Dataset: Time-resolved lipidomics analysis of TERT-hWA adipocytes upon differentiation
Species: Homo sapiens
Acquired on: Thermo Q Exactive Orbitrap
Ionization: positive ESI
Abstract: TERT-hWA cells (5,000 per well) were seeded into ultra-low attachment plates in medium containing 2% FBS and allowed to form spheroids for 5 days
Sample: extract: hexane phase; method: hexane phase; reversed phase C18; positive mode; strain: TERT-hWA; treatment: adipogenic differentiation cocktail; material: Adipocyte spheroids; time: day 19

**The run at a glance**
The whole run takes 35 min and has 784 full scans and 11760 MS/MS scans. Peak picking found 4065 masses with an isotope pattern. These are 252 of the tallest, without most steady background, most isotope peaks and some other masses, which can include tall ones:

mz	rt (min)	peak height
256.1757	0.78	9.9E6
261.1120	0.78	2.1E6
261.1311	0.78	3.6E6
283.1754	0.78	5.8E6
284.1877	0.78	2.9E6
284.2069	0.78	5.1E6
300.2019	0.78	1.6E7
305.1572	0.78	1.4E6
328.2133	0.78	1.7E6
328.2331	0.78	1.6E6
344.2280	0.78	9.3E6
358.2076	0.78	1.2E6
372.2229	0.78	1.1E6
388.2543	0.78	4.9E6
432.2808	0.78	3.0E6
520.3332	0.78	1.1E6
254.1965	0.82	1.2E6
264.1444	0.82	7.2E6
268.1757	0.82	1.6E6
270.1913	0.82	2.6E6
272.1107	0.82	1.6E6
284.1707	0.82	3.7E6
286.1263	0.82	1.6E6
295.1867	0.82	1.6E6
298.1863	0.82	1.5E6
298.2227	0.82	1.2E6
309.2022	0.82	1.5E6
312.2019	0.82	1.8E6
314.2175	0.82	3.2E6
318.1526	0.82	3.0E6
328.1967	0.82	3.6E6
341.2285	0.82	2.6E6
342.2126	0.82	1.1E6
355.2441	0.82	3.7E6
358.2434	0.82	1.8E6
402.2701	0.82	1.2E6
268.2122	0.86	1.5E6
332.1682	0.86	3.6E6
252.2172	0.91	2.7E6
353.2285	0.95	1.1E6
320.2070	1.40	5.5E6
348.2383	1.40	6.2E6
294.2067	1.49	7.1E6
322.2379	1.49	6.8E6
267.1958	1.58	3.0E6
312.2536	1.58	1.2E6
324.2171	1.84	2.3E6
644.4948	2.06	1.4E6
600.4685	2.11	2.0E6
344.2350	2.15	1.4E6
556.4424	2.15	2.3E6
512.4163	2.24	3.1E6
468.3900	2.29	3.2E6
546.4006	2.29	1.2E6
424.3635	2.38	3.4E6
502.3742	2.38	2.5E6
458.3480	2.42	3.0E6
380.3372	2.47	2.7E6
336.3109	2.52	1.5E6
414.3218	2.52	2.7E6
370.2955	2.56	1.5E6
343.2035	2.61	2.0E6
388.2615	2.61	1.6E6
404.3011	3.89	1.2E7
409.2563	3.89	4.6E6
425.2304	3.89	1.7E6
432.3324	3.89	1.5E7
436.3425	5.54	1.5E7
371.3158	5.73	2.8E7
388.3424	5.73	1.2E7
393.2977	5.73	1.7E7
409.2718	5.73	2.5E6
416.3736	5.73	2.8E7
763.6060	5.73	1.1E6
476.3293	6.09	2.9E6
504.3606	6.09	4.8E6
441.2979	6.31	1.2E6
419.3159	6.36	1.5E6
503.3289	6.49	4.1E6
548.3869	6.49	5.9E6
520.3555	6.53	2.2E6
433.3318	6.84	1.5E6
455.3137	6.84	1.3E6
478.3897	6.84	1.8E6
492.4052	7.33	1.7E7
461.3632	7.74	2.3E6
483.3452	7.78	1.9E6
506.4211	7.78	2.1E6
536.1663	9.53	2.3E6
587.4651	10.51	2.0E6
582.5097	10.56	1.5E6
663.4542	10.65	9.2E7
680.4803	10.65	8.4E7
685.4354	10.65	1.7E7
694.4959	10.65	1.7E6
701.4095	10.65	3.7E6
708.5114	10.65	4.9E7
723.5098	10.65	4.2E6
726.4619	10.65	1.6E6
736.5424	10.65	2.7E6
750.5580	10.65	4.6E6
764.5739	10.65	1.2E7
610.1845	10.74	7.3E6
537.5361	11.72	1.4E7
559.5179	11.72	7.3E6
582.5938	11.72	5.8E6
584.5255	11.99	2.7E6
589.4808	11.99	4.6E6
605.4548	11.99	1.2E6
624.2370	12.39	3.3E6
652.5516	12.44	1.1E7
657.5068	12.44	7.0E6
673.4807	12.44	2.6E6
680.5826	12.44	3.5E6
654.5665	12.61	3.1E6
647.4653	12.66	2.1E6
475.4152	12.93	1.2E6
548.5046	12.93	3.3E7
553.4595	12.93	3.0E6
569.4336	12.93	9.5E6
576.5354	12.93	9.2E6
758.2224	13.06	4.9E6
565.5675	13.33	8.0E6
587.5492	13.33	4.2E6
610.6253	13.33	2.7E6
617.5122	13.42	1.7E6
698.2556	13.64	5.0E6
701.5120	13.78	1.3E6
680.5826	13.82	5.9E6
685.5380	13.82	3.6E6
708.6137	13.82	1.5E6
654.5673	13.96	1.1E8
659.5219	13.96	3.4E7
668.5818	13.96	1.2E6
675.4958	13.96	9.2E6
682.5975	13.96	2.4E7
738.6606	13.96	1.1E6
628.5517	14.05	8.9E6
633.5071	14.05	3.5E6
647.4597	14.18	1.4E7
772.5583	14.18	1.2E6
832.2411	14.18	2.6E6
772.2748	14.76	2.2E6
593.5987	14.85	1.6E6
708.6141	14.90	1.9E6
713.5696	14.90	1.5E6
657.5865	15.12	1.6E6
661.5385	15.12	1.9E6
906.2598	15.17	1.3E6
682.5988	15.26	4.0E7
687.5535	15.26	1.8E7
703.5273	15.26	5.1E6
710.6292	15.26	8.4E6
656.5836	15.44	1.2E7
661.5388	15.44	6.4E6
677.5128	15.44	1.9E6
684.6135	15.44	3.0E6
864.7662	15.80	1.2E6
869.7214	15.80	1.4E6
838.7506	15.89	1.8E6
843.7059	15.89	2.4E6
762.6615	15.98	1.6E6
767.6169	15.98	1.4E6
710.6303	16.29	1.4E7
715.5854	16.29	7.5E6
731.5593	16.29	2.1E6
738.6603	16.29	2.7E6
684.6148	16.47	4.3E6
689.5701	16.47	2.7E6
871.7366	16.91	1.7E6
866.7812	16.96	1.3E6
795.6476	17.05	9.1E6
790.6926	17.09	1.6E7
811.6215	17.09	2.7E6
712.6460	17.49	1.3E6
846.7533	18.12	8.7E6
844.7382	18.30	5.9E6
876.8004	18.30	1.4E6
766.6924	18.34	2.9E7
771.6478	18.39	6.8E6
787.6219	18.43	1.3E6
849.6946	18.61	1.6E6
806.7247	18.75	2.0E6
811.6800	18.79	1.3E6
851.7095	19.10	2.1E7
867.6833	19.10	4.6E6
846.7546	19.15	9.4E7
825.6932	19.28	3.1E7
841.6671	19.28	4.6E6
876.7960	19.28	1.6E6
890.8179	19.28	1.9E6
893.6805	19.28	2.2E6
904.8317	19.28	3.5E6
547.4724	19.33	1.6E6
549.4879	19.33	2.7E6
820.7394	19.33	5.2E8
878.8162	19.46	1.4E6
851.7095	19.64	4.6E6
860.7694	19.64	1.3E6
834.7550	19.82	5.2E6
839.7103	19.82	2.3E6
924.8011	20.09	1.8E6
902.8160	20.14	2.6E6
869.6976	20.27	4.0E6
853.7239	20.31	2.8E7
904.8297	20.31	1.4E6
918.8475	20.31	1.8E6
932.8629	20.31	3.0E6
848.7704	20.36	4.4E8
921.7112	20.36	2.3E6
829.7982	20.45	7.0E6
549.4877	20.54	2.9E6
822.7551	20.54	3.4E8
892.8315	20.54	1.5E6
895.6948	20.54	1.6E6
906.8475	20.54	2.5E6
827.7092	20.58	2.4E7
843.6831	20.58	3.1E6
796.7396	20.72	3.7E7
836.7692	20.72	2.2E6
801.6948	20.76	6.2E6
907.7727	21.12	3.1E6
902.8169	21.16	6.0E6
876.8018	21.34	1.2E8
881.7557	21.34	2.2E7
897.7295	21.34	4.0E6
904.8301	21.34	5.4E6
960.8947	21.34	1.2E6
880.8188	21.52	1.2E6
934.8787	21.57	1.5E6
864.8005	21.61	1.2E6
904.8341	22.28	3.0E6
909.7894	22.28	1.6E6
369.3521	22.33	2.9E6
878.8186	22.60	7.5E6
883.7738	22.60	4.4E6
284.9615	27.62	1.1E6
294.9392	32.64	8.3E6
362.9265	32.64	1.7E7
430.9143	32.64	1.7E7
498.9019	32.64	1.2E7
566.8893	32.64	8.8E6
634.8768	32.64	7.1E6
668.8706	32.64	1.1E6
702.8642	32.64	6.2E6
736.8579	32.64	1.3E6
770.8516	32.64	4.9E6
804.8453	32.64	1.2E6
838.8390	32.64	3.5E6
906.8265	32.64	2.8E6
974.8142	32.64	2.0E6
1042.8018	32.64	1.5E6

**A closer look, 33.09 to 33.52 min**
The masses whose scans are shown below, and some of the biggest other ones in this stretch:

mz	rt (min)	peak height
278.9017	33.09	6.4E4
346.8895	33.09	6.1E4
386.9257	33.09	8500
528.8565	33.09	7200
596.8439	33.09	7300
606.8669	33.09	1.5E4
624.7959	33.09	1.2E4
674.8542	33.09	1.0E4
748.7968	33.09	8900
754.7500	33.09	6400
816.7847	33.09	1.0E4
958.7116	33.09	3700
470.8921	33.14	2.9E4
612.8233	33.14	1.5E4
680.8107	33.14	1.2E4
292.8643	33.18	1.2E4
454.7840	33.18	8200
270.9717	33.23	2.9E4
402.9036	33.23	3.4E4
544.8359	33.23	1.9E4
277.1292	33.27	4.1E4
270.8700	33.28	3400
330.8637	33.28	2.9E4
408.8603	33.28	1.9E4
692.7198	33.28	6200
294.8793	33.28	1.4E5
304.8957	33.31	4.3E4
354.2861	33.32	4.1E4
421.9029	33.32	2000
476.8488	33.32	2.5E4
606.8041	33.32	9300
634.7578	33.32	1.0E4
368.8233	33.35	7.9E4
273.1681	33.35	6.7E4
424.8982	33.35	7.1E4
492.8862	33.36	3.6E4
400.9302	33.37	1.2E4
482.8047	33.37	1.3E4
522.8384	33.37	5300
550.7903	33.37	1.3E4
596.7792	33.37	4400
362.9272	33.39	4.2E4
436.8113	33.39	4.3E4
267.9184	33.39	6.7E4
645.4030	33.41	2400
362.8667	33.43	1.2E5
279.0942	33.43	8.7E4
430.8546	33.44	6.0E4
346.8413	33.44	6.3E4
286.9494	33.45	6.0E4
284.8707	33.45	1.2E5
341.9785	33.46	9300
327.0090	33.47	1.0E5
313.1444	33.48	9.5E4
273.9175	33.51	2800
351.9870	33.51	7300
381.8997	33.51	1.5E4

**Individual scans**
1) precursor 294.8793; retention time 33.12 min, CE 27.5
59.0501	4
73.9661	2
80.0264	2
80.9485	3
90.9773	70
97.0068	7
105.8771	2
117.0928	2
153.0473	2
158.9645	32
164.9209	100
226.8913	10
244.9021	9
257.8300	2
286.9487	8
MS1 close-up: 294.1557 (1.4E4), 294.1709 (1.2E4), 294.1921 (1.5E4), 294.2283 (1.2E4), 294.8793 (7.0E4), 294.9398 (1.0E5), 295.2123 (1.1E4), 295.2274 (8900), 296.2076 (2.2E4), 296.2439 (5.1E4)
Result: Reads as inorganic or metal-containing ion. Confidence 0.80. The spectrum may be mixed.

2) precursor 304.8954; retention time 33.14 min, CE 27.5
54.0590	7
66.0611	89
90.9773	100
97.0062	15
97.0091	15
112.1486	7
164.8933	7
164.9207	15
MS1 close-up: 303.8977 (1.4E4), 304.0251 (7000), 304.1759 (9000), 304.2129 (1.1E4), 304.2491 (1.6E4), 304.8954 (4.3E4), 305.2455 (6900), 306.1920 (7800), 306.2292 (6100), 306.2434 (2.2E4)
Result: Reads as inorganic or metal-containing ion. A better scan would help confirm this. Confidence 0.78.

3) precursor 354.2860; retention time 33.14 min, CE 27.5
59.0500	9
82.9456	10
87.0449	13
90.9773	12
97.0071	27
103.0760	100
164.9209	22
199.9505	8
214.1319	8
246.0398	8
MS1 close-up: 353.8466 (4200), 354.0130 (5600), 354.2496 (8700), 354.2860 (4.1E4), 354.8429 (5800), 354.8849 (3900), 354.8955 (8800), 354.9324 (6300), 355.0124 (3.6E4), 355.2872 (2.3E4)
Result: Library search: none. No formula scored well. By mass alone: 103.0760 C5H11O2+, 87.0449 C4H7O2+.

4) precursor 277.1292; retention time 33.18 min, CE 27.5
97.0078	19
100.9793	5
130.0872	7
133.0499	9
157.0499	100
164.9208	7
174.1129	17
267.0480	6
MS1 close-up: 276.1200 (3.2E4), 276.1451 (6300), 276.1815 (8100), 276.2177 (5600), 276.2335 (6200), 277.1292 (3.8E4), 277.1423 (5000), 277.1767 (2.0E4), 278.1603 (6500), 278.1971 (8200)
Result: [M+H]+ of C12H20O7, probably Triethyl citrate, CCOC(=O)CC(O)(CC(=O)OCC)C(=O)OCC. A better scan would help confirm this. Confidence 0.88. The spectrum may be mixed.
Annotated peaks: 157.0499 = C7H9O4+ | 133.0499 = C5H9O4+
Possible structures for C12H20O7 [M+H]+ (probability): Triethyl citrate, CCOC(=O)CC(O)(CC(=O)OCC)C(=O)OCC (88%) | none of these (12%)

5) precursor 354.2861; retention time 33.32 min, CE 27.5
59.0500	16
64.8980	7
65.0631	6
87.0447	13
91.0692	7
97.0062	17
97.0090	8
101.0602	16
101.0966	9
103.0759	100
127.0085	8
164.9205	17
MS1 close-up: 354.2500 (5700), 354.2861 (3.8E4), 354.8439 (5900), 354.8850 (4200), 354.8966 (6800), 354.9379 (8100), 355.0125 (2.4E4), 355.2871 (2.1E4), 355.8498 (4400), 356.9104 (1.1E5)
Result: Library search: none. No formula scored well. By mass alone: 103.0759 C5H11O2+, 101.0966 C6H13O+, 101.0602 C5H9O2+, 87.0447 C4H7O2+.

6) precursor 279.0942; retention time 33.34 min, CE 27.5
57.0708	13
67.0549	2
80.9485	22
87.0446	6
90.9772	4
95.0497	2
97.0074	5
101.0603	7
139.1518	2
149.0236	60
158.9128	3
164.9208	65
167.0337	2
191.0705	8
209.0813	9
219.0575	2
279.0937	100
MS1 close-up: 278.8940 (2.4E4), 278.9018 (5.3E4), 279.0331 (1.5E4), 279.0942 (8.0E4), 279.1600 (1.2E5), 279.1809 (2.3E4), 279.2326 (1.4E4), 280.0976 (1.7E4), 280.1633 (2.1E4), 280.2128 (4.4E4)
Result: Best ion formula, uncertain: C18H16OP+. Some main peaks are unassigned, so the spectrum may be mixed. The spectrum may be mixed.

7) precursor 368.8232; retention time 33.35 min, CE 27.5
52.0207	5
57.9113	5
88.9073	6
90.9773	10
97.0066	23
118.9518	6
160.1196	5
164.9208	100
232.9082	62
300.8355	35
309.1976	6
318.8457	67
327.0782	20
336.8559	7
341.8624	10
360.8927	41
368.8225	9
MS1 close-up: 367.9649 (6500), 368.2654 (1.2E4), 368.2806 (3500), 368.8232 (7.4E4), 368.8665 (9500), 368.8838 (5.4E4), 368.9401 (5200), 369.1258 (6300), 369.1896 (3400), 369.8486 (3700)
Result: Reads as inorganic or metal-containing ion. Confidence 0.80. The spectrum may be mixed.

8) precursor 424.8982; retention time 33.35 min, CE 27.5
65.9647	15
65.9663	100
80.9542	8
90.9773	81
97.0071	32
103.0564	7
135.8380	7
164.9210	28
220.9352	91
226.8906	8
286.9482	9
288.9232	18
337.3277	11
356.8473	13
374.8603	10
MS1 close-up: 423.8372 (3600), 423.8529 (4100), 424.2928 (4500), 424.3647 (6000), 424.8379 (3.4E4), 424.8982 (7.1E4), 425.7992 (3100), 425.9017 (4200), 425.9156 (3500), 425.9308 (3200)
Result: Reads as inorganic or metal-containing ion. Confidence 0.80.

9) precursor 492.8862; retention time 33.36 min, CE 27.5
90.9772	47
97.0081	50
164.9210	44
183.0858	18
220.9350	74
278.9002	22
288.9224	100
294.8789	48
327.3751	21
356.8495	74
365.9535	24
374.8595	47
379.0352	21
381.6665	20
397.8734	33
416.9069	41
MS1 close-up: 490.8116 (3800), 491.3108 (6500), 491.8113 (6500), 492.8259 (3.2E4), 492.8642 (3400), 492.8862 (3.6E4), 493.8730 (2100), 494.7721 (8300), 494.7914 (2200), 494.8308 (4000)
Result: Reads as inorganic or metal-containing ion. Confidence 0.80.

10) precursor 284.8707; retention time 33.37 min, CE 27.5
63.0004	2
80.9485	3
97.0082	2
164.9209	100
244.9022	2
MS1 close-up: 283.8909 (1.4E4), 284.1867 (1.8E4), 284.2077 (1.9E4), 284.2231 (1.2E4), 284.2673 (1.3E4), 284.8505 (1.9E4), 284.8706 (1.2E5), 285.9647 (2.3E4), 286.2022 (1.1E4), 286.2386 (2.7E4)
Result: Reads as inorganic or metal-containing ion. Confidence 0.80.

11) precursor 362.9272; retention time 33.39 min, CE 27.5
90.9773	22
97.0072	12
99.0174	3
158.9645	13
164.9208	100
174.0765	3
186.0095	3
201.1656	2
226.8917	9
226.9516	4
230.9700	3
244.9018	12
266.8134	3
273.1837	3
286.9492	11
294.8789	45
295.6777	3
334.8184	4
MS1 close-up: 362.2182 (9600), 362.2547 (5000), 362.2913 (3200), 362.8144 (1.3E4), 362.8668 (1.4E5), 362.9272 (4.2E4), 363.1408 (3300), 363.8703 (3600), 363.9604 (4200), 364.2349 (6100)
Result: Reads as salt cluster ion. Confidence 0.80. The spectrum may be mixed.

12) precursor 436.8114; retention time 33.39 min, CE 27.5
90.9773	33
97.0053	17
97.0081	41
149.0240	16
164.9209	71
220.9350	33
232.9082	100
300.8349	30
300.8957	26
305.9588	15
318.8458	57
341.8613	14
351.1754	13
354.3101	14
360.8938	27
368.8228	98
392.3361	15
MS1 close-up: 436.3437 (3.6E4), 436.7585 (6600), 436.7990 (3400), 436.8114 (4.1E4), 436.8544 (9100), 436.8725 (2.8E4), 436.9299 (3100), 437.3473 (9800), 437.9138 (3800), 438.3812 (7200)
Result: Reads as inorganic or metal-containing ion. Confidence 0.80. The spectrum may be mixed.

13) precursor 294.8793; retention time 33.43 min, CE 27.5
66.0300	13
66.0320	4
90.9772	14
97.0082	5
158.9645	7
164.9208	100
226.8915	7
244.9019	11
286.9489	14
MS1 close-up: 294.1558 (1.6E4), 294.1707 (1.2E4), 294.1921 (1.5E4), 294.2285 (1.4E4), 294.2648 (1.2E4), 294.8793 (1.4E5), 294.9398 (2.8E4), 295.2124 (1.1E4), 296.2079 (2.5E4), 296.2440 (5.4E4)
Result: Reads as inorganic or metal-containing ion. Confidence 0.80.

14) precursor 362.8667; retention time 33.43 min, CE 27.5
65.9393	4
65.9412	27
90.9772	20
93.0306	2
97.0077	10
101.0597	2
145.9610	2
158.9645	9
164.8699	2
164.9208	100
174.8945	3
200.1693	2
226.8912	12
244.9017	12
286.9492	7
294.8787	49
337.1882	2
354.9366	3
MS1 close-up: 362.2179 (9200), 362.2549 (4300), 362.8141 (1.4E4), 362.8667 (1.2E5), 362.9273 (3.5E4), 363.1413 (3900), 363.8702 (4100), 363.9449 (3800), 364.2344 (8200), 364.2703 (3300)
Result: Reads as inorganic or metal-containing ion. Confidence 0.80.

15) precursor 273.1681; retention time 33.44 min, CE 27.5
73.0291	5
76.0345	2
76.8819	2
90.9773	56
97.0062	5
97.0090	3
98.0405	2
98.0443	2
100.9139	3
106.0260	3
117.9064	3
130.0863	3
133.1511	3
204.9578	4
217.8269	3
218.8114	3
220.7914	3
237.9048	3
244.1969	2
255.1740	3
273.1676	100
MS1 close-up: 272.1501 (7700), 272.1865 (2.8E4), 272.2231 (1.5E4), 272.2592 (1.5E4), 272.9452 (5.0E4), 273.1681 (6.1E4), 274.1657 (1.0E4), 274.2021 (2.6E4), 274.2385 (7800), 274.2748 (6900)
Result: Ion formula C12H26NaO5+; adduct and structure open. Another ion of the same compound would help confirm this. The spectrum may be mixed.

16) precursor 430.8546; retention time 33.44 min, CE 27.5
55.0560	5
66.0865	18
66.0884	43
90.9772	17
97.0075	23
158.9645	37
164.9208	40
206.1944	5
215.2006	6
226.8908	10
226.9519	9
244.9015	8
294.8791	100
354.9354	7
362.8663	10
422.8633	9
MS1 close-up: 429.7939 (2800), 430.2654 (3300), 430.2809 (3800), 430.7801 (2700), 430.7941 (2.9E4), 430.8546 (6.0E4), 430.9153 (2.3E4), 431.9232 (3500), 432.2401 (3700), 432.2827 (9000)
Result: Reads as inorganic or metal-containing ion. Confidence 0.80.

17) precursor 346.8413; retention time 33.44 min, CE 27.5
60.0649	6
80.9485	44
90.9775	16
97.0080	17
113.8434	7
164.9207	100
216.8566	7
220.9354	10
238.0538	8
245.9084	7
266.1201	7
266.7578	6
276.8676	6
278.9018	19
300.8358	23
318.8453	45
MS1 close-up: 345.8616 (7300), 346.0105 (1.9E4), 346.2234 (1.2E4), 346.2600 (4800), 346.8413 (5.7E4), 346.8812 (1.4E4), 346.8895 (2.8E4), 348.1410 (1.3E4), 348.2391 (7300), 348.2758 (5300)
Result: Reads as inorganic or metal-containing ion. Confidence 0.80.

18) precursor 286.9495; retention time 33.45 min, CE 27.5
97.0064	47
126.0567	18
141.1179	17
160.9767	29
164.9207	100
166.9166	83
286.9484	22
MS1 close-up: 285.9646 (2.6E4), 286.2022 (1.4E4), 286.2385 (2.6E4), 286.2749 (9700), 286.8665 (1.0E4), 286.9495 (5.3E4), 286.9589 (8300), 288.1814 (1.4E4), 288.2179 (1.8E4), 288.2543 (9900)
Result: Reads as inorganic or metal-containing ion. Confidence 0.80. The spectrum may be mixed.

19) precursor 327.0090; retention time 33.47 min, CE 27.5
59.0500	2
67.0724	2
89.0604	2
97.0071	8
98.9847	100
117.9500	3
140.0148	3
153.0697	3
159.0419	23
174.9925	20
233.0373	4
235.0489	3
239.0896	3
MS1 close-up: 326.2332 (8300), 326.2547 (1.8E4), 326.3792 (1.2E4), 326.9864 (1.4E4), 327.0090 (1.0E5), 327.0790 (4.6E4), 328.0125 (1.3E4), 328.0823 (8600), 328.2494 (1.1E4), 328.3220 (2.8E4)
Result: Best ion formula, uncertain: C9H19Cl3O4P+.

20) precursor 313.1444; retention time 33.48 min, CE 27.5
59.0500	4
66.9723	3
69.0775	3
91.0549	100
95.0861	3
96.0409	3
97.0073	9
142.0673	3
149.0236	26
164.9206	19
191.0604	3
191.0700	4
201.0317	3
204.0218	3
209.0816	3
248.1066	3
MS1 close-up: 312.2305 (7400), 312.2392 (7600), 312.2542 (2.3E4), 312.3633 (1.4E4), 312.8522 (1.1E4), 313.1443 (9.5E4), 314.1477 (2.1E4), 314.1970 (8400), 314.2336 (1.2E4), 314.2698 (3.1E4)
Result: Likely Benzyl butyl phthalate, CCCCOC(=O)c1ccccc1C(=O)OCc1ccccc1 or a close isomer (C19H20O4, [M+H]+). Confidence 0.77. Likely class: Benzene and substituted derivatives. A better scan would help confirm this.
Annotated peaks: 149.0236 = C8H5O3+ | 91.0549 = C7H7+

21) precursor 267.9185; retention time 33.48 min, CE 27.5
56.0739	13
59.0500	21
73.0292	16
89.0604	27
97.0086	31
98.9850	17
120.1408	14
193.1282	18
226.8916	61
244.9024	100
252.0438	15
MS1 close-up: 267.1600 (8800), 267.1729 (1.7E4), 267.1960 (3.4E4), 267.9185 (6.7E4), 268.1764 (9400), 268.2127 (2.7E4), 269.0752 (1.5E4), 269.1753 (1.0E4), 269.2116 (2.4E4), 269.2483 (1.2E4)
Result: Reads as inorganic or metal-containing ion. Confidence 0.80.

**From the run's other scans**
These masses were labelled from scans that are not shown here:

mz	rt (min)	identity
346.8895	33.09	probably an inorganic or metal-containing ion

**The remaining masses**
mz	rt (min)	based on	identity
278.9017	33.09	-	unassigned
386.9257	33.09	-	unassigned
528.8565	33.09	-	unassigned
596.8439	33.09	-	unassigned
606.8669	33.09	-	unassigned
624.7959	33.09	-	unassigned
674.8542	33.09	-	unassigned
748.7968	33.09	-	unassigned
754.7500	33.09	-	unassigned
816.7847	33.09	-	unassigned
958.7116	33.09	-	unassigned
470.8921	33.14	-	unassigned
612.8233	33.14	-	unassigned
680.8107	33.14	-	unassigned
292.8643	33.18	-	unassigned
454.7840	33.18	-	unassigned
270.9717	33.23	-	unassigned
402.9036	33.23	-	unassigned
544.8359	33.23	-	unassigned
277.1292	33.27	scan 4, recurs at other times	likely Triethyl citrate, C12H20O7 [M+H]+ (the spectrum may be mixed), usually a lab contaminant (perhaps background, or a peak's tail)
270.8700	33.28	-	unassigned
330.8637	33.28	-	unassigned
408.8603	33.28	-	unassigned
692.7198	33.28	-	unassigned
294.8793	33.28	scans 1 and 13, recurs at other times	probably an inorganic or metal-containing ion (perhaps background, or a peak's tail)
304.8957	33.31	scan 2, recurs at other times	probably an inorganic or metal-containing ion (perhaps background, or a peak's tail)
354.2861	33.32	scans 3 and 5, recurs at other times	unassigned (perhaps background, or a peak's tail)
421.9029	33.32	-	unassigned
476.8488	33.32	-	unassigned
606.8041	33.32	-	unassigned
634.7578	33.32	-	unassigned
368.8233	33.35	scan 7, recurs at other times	probably an inorganic or metal-containing ion (perhaps background, or a peak's tail)
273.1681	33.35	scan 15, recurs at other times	probably C12H26NaO5+ (the spectrum may be mixed) (perhaps background, or a peak's tail)
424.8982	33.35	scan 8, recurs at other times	probably an inorganic or metal-containing ion (perhaps background, or a peak's tail)
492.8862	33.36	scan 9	probably an inorganic or metal-containing ion
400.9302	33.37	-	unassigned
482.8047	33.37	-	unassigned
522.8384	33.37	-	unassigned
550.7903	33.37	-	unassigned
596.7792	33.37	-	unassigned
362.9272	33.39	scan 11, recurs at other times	probably a salt cluster ion (perhaps background, or a peak's tail)
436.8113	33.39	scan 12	probably an inorganic or metal-containing ion
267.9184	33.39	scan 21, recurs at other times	probably an inorganic or metal-containing ion (perhaps background, or a peak's tail)
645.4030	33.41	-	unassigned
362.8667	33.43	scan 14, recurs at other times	probably an inorganic or metal-containing ion (perhaps background, or a peak's tail)
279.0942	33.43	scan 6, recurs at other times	tentatively C18H16OP+ (the spectrum may be mixed) (perhaps background, or a peak's tail)
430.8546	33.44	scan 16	probably an inorganic or metal-containing ion
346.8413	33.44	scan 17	probably an inorganic or metal-containing ion
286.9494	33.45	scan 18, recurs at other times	probably an inorganic or metal-containing ion (perhaps background, or a peak's tail)
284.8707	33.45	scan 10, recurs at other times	probably an inorganic or metal-containing ion (perhaps background, or a peak's tail)
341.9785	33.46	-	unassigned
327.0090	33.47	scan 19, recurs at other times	tentatively C9H19Cl3O4P+ (perhaps background, or a peak's tail)
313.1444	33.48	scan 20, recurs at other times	likely Benzyl butyl phthalate or an isomer, C19H20O4 [M+H]+, usually a lab contaminant (perhaps background, or a peak's tail)
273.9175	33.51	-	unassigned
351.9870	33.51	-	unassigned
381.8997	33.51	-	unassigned